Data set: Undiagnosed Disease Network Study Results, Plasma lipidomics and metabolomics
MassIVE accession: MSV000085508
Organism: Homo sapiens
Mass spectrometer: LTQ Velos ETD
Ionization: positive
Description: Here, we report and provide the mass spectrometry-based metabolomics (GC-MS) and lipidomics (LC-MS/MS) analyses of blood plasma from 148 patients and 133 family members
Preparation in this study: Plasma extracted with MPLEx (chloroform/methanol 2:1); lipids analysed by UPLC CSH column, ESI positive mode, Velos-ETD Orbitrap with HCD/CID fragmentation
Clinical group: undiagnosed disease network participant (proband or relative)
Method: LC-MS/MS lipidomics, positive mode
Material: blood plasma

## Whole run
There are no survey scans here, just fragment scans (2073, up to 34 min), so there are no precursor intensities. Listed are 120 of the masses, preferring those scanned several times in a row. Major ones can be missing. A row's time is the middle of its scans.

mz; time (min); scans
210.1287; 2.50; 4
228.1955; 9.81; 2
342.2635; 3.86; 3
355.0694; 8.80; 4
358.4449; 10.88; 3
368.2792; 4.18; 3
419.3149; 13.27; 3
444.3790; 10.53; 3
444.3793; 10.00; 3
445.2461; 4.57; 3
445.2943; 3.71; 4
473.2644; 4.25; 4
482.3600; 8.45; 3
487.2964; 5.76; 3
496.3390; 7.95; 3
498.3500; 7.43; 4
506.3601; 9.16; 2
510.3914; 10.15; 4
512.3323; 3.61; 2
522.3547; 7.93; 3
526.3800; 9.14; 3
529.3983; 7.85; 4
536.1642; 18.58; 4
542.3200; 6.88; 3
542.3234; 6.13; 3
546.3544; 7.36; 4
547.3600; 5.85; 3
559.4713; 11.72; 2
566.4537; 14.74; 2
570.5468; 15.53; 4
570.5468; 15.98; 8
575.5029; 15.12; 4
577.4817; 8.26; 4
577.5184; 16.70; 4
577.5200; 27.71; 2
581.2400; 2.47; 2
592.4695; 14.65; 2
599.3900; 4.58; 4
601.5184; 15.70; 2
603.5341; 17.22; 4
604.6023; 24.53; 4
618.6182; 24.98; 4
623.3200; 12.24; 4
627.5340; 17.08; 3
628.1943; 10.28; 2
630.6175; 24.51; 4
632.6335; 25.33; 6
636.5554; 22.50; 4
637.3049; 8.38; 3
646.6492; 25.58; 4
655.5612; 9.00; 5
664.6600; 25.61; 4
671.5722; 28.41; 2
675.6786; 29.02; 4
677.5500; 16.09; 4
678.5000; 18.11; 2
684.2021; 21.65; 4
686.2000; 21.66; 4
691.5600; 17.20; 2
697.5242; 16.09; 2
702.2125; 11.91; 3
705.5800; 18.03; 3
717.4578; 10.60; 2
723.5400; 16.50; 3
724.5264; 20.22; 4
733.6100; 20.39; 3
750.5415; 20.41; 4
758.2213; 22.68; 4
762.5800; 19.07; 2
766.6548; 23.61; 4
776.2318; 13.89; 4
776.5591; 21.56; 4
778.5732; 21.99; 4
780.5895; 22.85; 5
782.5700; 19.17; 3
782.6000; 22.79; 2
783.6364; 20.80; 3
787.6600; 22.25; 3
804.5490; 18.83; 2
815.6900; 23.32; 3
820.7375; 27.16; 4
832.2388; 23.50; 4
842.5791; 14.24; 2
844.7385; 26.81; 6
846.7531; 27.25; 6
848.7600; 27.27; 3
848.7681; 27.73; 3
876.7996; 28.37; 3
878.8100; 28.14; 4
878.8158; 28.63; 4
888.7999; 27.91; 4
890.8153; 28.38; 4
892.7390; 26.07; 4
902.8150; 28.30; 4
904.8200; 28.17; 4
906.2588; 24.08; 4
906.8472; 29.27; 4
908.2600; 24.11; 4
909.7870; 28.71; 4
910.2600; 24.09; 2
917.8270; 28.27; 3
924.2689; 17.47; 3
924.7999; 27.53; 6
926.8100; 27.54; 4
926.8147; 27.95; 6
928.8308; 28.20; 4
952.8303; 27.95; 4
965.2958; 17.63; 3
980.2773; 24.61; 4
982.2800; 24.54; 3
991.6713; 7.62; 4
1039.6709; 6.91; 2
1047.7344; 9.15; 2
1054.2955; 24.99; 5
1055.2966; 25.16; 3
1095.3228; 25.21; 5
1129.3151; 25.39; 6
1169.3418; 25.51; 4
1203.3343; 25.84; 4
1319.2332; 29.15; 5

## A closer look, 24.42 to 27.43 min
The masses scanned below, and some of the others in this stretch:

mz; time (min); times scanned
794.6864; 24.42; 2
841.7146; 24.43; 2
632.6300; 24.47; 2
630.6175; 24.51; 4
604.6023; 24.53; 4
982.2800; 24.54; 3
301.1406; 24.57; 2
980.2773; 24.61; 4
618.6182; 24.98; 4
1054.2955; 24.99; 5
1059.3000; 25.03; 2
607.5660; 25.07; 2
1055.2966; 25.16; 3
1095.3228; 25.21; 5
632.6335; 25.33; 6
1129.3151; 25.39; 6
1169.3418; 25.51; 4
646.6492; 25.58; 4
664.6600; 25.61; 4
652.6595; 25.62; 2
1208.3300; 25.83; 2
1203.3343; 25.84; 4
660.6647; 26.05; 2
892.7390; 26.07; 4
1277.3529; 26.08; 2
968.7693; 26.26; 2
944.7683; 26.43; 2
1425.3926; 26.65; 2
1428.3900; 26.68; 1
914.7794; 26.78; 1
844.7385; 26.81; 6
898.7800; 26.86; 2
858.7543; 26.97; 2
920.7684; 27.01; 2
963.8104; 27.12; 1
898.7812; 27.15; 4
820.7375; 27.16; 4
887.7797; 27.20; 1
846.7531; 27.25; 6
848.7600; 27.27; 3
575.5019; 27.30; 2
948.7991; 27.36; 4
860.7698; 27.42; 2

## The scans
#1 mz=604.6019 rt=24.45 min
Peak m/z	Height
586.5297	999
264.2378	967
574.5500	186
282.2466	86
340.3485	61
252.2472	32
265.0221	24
The ion is C40H78NO2+. This scan alone may not settle the call. Much of the strong signal is not assigned to this ion.

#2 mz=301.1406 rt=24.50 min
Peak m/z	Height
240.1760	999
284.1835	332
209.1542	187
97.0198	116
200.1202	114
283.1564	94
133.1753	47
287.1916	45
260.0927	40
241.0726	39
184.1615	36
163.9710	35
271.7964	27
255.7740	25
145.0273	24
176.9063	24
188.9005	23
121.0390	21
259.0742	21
The ion is C16H22NaO4+. This ion alone may not settle the call. Much of the strong signal is not assigned to this ion.

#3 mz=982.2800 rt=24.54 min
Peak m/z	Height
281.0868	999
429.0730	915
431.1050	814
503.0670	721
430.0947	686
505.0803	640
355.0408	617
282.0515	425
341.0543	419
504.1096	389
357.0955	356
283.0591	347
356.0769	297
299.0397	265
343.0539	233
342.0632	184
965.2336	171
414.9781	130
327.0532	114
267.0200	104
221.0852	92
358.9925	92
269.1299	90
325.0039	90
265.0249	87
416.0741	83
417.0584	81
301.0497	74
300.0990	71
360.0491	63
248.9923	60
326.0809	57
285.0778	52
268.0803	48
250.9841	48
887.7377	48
Tentative composition C43H52NO25+. (p = 0.52).
Annotated peaks: 505.0803 = C29H15NO8+• | 504.1096 = C30H18NO7+ | 503.0670 = C19H19O16+ | 431.1050 = C17H21NO12+• | 430.0947 = C14H22O15+• | 356.0769 = C18H14NO7+ | 341.0543 = C17H11NO7+• | 326.0809 = C21H12NO3+ | 325.0039 = C9H9O13+ | 299.0397 = C12H11O9+ | 282.0515 = C16H10O5+• | 281.0868 = C10H17O9+

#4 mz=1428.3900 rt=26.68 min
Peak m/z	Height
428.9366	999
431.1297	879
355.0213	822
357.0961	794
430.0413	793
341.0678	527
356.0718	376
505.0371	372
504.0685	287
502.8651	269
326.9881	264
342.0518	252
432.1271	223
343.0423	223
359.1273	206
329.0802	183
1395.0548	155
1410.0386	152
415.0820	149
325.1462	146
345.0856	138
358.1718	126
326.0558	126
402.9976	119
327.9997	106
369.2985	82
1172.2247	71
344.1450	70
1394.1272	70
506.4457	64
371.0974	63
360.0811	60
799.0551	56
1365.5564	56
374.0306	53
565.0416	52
Reads as siloxane background ion. This scan alone may not settle the call. (p = 0.93)

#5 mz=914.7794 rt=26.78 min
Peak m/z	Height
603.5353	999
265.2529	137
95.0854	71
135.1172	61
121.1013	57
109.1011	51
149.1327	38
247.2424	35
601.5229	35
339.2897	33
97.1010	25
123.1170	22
Tentative composition C57H104NO7+.
Annotated peaks: 603.5353 = C39H71O4+ | 265.2529 = C18H33O+ | 135.1172 = C10H15+ | 121.1013 = C9H13+ | 109.1011 = C8H13+ | 95.0854 = C7H11+

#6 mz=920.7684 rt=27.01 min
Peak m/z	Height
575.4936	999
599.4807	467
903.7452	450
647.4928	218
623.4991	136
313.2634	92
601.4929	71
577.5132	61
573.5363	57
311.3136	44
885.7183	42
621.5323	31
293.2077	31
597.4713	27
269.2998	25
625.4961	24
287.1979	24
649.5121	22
The ion is C59H102NO6+.

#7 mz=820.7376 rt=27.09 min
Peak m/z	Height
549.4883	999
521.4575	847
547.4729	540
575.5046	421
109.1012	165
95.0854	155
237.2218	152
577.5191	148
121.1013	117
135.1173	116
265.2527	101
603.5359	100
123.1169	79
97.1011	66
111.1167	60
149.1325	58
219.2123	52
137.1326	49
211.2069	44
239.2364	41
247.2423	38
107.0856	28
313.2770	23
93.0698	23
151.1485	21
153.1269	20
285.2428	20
[M+NH4]+ of TG 48:2, C51H94O6 (rule-based lipid annotation). Only the total of carbons and double bonds is known.
Annotated peaks: 603.5359 = C39H71O4+ | 577.5191 = C37H69O4+ | 575.5046 = C37H67O4+ | 549.4883 = C35H65O4+ | 547.4729 = C35H63O4+ | 521.4575 = C33H61O4+ | 265.2527 = C18H33O+ | 239.2364 = C16H31O+ | 237.2218 = C16H29O+ | 149.1325 = C11H17+ | 137.1326 = C10H17+ | 135.1173 = C10H15+ | 123.1169 = C9H15+ | 121.1013 = C9H13+ | 111.1167 = C8H15+ | 109.1012 = C8H13+ | 97.1011 = C7H13+ | 95.0854 = C7H11+

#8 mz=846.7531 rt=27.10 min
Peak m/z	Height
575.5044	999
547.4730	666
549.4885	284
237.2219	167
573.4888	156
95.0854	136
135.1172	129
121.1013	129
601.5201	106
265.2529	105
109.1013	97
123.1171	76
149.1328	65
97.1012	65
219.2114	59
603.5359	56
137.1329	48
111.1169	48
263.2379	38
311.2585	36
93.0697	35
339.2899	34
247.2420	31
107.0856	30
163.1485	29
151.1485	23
Level 3: TG 50:3 | C53H96O6 | [M+NH4]+.
Annotated peaks: 603.5359 = C39H71O4+ | 601.5201 = C39H69O4+ | 575.5044 = C37H67O4+ | 573.4888 = C37H65O4+ | 549.4885 = C35H65O4+ | 547.4730 = C35H63O4+ | 265.2529 = C18H33O+ | 237.2219 = C16H29O+ | 219.2114 = C16H27+ | 149.1328 = C11H17+ | 137.1329 = C10H17+ | 135.1172 = C10H15+ | 123.1171 = C9H15+ | 121.1013 = C9H13+ | 111.1169 = C8H15+ | 109.1013 = C8H13+ | 97.1012 = C7H13+ | 95.0854 = C7H11+

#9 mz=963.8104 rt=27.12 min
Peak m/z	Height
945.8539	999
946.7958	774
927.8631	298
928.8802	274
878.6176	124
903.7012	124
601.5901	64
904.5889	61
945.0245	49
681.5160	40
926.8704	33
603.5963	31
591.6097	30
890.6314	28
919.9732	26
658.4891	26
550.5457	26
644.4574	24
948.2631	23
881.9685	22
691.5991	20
Tentative composition C61H107N2O6+. This ion alone may not settle the call. Much of the strong signal is not assigned to this ion.

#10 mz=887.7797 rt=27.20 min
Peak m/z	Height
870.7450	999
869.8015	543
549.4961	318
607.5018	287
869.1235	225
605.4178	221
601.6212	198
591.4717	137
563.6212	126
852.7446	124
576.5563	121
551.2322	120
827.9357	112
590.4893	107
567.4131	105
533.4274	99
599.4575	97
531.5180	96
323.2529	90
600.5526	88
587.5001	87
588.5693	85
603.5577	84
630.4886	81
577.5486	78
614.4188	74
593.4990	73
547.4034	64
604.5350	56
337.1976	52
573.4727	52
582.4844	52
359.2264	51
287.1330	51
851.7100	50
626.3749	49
Tentative composition C55H103N2O6+. This ion alone may not settle the call.

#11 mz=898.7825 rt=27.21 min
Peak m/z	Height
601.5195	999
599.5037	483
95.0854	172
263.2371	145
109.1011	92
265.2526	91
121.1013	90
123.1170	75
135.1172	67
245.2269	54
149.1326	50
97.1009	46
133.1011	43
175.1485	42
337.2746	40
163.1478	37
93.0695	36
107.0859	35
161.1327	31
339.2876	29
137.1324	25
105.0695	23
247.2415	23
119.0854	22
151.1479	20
[M+NH4]+ of TG 54:5, C57H100O6 (rule-based lipid annotation). Sum composition; the individual chains are not resolved.
Annotated peaks: 601.5195 = C39H69O4+ | 599.5037 = C39H67O4+ | 265.2526 = C18H33O+ | 263.2371 = C18H31O+ | 245.2269 = C18H29+ | 175.1485 = C13H19+ | 149.1326 = C11H17+ | 135.1172 = C10H15+ | 133.1011 = C10H13+ | 123.1170 = C9H15+ | 121.1013 = C9H13+ | 109.1011 = C8H13+ | 97.1009 = C7H13+ | 95.0854 = C7H11+

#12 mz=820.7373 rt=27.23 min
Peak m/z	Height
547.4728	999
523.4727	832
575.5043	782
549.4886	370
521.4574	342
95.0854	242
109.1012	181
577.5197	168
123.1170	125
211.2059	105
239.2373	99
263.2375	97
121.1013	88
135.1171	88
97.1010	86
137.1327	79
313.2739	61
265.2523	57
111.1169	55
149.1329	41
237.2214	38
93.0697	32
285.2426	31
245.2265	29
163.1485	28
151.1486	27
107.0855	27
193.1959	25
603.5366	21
triacylglycerol; TG 48:2; C51H94O6; [M+NH4]+. Only the total of carbons and double bonds is known.
Annotated peaks: 577.5197 = C37H69O4+ | 575.5043 = C37H67O4+ | 549.4886 = C35H65O4+ | 547.4728 = C35H63O4+ | 523.4727 = C33H63O4+ | 521.4574 = C33H61O4+ | 313.2739 = C19H37O3+ | 265.2523 = C18H33O+ | 263.2375 = C18H31O+ | 239.2373 = C16H31O+ | 211.2059 = C14H27O+ | 149.1329 = C11H17+ | 137.1327 = C10H17+ | 135.1171 = C10H15+ | 123.1170 = C9H15+ | 121.1013 = C9H13+ | 111.1169 = C8H15+ | 109.1012 = C8H13+ | 97.1010 = C7H13+ | 95.0854 = C7H11+

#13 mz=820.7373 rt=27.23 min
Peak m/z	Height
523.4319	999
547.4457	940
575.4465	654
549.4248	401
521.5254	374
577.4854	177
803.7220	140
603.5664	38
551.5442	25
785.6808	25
The ion is C51H98NO6+. This scan alone may not settle the call. Much of the strong signal is not assigned to this ion.

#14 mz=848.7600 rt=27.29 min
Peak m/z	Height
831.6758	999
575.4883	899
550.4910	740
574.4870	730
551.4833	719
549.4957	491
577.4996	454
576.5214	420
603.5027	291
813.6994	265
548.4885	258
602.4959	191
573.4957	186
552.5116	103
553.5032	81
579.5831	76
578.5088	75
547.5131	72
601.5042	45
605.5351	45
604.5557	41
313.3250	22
The ion is C53H100NO6+. The selected precursor is its M+2 isotope peak.

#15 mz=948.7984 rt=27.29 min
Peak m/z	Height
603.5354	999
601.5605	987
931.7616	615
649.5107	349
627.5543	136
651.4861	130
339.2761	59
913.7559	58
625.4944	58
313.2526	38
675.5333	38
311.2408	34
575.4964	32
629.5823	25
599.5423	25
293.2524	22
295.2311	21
The ion is C61H106NO6+. (p = 0.92). Likely class: Glycerolipids.
Annotated peaks: 651.4861 = C41H65NO5+• | 627.5543 = C38H75O6+ | 603.5354 = C39H71O4+ | 601.5605 = C43H71N+•

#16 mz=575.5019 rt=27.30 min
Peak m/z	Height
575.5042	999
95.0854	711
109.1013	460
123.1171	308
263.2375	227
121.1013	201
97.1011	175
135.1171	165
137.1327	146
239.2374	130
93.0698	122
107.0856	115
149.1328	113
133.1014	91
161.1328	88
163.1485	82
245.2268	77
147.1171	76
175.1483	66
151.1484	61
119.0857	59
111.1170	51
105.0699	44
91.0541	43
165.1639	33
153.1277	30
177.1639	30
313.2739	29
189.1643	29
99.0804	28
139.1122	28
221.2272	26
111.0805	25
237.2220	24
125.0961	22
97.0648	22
The ion is C37H67O4+. (p = 0.99).
Annotated peaks: 575.5042 = precursor | 313.2739 = C19H37O3+ | 263.2375 = C18H31O+ | 245.2268 = C18H29+ | 239.2374 = C16H31O+ | 189.1643 = C14H21+ | 177.1639 = C13H21+ | 175.1483 = C13H19+ | 165.1639 = C12H21+ | 163.1485 = C12H19+ | 161.1328 = C12H17+ | 153.1277 = C10H17O+ | 151.1484 = C11H19+ | 149.1328 = C11H17+ | 147.1171 = C11H15+ | 137.1327 = C10H17+ | 135.1171 = C10H15+ | 133.1014 = C10H13+ | 123.1171 = C9H15+ | 121.1013 = C9H13+ | 119.0857 = C9H11+ | 111.1170 = C8H15+ | 109.1013 = C8H13+ | 107.0856 = C8H11+ | 105.0699 = C8H9+ | 97.1011 = C7H13+ | 95.0854 = C7H11+ | 93.0698 = C7H9+ | 91.0541 = C7H7+

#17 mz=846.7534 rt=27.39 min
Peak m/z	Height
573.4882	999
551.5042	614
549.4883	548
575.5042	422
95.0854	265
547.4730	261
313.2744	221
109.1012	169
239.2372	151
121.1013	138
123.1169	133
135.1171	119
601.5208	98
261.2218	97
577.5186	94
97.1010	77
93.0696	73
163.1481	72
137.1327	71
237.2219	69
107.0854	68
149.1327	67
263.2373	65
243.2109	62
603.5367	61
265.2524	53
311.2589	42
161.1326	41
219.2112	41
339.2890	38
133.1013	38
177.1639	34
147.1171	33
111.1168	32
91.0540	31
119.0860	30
Lipid: TG 50:3 (C53H96O6, [M+NH4]+). Sum composition; the individual chains are not resolved.
Annotated peaks: 603.5367 = C39H71O4+ | 601.5208 = C39H69O4+ | 577.5186 = C37H69O4+ | 575.5042 = C37H67O4+ | 573.4882 = C37H65O4+ | 551.5042 = C35H67O4+ | 549.4883 = C35H65O4+ | 547.4730 = C35H63O4+ | 313.2744 = C19H37O3+ | 311.2589 = C19H35O3+ | 265.2524 = C18H33O+ | 263.2373 = C18H31O+ | 261.2218 = C18H29O+ | 243.2109 = C18H27+ | 239.2372 = C16H31O+ | 237.2219 = C16H29O+ | 219.2112 = C16H27+ | 163.1481 = C12H19+ | 161.1326 = C12H17+ | 149.1327 = C11H17+ | 137.1327 = C10H17+ | 135.1171 = C10H15+ | 123.1169 = C9H15+ | 121.1013 = C9H13+ | 109.1012 = C8H13+ | 107.0854 = C8H11+ | 97.1010 = C7H13+ | 95.0854 = C7H11+ | 93.0696 = C7H9+

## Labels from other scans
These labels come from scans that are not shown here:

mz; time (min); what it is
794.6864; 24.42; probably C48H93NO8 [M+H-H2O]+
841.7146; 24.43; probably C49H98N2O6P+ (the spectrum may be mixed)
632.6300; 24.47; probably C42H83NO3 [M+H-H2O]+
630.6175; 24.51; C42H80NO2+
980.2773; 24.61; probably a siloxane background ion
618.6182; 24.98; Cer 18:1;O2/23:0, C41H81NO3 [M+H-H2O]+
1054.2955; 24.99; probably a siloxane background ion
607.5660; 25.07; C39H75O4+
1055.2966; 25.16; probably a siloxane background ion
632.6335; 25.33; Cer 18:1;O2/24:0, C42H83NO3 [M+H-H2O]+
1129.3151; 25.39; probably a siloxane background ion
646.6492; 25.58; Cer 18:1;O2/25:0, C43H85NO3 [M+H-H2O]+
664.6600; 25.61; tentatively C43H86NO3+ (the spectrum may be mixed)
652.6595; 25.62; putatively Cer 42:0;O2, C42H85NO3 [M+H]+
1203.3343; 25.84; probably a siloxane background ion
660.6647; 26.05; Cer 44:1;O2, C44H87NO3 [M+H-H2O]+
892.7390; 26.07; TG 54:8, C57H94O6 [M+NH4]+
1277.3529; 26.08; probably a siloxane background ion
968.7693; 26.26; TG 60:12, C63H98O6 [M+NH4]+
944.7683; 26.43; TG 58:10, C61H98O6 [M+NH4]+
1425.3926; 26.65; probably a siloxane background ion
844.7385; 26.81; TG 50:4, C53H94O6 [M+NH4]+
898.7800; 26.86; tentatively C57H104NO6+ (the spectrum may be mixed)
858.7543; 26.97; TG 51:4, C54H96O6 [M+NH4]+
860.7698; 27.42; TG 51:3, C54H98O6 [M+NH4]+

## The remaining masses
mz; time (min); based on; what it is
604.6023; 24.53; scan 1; probably C40H78NO2+ (the spectrum may be mixed)
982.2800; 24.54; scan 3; tentatively C43H52NO25+
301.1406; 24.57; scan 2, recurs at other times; probably C16H22NaO4+ (the spectrum may be mixed) (perhaps background, or a peak's tail)
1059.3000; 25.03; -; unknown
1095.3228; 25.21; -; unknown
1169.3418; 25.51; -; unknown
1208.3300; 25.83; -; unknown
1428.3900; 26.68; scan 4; probably a siloxane background ion
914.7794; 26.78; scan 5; tentatively C57H104NO7+
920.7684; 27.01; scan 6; probably C59H102NO6+
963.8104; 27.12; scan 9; tentatively C61H107N2O6+ (the spectrum may be mixed)
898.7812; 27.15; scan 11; TG 54:5, C57H100O6 [M+NH4]+
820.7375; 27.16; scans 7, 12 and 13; TG 48:2, C51H94O6 [M+NH4]+
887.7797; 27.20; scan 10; tentatively C55H103N2O6+
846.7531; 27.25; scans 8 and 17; TG 50:3, C53H96O6 [M+NH4]+
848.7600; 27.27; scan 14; perhaps an isotope peak of C53H100NO6+
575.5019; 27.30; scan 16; C37H67O4+
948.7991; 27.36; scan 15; C61H106NO6+